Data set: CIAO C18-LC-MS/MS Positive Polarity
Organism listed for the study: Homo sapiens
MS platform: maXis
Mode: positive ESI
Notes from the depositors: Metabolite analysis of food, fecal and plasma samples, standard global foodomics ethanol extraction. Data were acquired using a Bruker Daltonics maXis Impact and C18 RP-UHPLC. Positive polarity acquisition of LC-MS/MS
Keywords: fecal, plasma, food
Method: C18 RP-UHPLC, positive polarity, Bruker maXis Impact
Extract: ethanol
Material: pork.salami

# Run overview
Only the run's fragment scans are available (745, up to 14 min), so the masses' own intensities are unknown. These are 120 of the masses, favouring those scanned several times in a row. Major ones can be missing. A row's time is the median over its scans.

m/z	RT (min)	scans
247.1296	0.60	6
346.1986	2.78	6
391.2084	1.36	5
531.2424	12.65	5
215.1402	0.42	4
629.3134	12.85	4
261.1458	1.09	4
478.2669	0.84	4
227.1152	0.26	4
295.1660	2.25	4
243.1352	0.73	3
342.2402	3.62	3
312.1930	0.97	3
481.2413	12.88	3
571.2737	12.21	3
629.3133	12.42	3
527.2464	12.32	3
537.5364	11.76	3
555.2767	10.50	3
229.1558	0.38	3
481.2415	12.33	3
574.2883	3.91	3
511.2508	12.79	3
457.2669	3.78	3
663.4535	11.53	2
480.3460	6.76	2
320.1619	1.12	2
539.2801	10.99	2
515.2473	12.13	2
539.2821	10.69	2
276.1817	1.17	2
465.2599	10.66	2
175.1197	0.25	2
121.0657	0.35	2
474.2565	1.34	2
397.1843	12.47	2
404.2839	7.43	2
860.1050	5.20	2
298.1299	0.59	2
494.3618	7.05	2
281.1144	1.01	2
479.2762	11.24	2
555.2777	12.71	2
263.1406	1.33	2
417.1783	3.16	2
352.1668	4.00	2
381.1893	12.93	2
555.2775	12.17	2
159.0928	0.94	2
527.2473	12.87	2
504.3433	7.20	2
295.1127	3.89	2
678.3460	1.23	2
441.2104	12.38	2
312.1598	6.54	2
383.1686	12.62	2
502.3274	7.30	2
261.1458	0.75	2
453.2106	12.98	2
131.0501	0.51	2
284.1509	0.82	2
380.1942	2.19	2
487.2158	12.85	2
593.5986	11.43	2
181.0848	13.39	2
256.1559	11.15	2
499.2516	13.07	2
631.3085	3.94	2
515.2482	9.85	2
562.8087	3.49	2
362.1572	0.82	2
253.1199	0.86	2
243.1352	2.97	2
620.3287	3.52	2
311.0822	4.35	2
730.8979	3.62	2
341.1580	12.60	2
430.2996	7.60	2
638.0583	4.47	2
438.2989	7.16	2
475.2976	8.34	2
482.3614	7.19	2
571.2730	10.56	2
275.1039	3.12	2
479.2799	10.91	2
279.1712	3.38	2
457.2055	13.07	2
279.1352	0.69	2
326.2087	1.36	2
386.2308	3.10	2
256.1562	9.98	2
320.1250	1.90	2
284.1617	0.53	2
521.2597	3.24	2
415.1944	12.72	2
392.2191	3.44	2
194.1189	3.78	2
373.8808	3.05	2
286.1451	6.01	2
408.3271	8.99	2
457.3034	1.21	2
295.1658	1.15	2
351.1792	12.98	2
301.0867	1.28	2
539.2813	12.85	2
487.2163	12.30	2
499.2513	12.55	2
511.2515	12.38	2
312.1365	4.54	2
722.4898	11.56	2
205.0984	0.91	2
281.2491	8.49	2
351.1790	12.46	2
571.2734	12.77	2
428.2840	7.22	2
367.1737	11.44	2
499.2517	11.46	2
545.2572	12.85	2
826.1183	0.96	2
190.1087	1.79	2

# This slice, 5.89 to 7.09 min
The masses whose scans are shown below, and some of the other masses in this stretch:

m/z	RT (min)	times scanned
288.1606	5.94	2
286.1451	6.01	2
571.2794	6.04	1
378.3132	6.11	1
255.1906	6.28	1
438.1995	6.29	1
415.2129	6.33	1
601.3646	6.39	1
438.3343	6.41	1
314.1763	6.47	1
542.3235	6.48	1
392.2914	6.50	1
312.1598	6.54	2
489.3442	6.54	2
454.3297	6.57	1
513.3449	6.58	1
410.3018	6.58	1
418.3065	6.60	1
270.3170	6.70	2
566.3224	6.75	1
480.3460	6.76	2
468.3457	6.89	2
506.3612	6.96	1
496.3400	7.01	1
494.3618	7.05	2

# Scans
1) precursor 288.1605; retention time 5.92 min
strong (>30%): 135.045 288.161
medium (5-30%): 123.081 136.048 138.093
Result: Level 3: C17H21NO3 | [M+H]+ | Piperanine or isomer | C1CCCCN1C(=O)C=CCCc1ccc2c(c1)OCO2

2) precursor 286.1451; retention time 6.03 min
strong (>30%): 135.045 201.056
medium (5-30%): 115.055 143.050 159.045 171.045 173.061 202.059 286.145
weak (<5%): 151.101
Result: C17H19NO3, seen as [M+H]+. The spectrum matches Piperine, O=C(C=CC=Cc1ccc2c(c1)OCO2)N1CCCCC1 (MSI level 2).

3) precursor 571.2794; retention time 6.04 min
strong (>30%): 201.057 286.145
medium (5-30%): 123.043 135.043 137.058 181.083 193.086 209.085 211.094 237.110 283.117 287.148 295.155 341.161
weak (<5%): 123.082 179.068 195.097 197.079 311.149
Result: Appears at about the same time as scan 2, and the two masses fit one molecule, C17H19NO3, as [M+H]+ there and [2M+H]+ here. That would make the ion C34H39N2O6+.

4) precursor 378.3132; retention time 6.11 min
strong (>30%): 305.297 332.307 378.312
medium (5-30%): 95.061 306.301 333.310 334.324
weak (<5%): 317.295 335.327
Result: Likely formula C22H39N3O2 ([M+H]+, ion C22H40N3O2+). (p = 0.97).
Chance of each structure for C22H39N3O2 [M+H]+:
CCCCCCCCCCCCCCCC1NC(C(=O)O)Cc2[nH]cnc21 (in silico) 0.19
not listed 0.81

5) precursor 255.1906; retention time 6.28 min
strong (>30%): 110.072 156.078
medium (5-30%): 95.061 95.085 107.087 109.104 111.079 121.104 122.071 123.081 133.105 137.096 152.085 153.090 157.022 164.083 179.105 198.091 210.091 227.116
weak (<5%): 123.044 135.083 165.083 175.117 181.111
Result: Fragments with one fitting formula: 107.087 C8H11+, 95.061 C5H7N2+. Formula: undetermined. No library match.

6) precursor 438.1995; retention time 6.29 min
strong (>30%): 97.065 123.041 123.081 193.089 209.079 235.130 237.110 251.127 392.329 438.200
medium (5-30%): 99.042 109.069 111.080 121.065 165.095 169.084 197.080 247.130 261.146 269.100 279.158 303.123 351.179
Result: Best ion formula, uncertain: C24H30NaO6+. The selected precursor is its M+1 isotope peak. (p = 0.60)

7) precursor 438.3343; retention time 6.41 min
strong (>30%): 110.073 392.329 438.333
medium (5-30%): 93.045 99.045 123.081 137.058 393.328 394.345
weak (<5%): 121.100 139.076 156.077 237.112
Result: Losses from the precursor: CH2O2 to 392.329. Best ion formula, uncertain: C24H44N3O4+. (p = 0.65).
Chance of each structure for C24H43N3O4 [M+H]+:
CCCCCCCCCCCCCCCCC(O)C(=O)NC(Cc1cnc[nH]1)C(=O)O (in silico) 0.15
not listed 0.85

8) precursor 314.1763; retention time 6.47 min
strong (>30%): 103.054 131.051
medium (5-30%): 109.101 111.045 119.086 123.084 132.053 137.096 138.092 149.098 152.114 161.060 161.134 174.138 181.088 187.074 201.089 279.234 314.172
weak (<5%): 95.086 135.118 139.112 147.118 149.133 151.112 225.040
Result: Ion formula C19H24NO3+; adduct and structure open. (p = 1.00) Likely class: Benzodioxoles.

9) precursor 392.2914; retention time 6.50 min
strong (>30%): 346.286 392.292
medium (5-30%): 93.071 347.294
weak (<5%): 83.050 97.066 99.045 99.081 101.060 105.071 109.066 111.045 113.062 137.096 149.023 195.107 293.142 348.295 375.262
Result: C22H38N3O3+ fits the precursor's mass; [M+H]+ of C22H37N3O3. Structure not assigned.

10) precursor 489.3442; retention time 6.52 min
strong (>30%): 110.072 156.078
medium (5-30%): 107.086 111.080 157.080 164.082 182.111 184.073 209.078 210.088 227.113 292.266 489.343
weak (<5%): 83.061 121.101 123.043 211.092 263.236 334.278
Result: Likely formula C27H44N4O4 ([M+H]+, ion C27H45N4O4+). (p = 0.92)

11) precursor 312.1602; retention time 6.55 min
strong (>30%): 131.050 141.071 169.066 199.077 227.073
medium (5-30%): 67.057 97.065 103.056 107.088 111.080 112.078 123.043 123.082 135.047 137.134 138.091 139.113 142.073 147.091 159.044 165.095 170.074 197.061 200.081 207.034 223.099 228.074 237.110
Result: Ion formula C19H22NO3+; adduct and structure open. (p = 1.00)

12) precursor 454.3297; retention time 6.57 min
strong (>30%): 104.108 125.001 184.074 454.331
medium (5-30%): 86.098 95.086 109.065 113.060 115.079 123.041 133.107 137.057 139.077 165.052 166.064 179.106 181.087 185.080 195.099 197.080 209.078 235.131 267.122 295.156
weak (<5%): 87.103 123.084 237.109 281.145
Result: Probably LPC O-14:0, C22H48NO6P, as [M+H]+. (p = 0.75)

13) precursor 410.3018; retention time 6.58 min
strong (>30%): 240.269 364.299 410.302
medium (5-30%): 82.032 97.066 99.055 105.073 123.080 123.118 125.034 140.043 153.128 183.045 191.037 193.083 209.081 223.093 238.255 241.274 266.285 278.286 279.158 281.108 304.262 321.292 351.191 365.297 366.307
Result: Losses from the precursor: CH2O2 to 364.299. Fragments with one fitting formula: 123.118 C9H15+. Formula candidates: C22H40N3O4+ 0.27. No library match.

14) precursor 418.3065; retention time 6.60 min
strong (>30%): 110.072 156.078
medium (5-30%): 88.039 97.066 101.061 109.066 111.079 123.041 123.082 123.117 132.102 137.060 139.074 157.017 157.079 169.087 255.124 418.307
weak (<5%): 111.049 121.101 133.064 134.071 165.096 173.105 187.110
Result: Likely formula C24H39N3O3 ([M+H]+, ion C24H40N3O3+). (p = 0.91)

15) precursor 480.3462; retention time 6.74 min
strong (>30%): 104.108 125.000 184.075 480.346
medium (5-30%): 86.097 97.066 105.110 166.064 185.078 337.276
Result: Likely formula C24H50NO6P ([M+H]+, ion C24H51NO6P+). (p = 0.94)

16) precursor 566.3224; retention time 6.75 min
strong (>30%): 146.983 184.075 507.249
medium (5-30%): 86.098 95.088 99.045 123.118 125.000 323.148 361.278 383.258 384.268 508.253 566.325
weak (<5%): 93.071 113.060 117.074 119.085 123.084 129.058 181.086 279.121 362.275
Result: Ion formula C28H50NNaO7P+; adduct and structure open. (p = 0.94) Likely class: Glycerophospholipids.

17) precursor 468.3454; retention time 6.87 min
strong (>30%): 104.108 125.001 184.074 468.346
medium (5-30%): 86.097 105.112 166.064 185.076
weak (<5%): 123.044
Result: A weak lead: LPC O-15:0, C23H50NO6P, [M+H]+. (p = 0.60)

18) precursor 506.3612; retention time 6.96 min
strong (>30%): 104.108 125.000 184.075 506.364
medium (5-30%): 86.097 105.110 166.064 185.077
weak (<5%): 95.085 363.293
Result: [M+H]+ of LPC O-18:2, C26H52NO6P. (p = 0.91)

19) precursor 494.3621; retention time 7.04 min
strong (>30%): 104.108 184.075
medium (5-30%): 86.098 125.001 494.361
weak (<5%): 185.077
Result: Probably LPC O-17:1, C25H52NO6P, as [M+H]+. (p = 0.90)

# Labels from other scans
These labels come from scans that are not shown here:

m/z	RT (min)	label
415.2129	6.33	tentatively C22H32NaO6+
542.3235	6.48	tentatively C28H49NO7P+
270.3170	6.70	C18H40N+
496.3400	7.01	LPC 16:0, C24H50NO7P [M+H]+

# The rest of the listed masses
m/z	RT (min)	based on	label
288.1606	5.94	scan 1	tentatively Piperanine or an isomer, C17H21NO3 [M+H]+
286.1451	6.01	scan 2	putatively Piperine, C17H19NO3 [M+H]+
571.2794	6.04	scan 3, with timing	probably [2M+H]+ of the molecule that gives 286.1451 (putatively Piperine)
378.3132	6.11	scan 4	probably C22H39N3O2 [M+H]+
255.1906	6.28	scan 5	unlabelled
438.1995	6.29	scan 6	perhaps an isotope peak of C24H30NaO6+
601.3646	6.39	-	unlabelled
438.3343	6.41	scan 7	tentatively C24H44N3O4+
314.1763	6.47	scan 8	C19H24NO3+
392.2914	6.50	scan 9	probably C22H37N3O3 [M+H]+
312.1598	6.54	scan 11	C19H22NO3+
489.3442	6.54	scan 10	probably C27H44N4O4 [M+H]+
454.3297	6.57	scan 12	likely LPC O-14:0, C22H48NO6P [M+H]+
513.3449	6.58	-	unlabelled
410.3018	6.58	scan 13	unlabelled
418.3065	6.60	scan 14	probably C24H39N3O3 [M+H]+
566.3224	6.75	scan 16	C28H50NNaO7P+
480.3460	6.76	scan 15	probably C24H50NO6P [M+H]+
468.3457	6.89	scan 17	tentatively LPC O-15:0, C23H50NO6P [M+H]+
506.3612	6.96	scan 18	LPC O-18:2, C26H52NO6P [M+H]+
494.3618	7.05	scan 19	likely LPC O-17:1, C25H52NO6P [M+H]+

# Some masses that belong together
- At 6.01 min, 2 masses probably come from one molecule, putatively Piperine (C17H19NO3): 286.1451 [M+H]+ and 571.2794 [2M+H]+.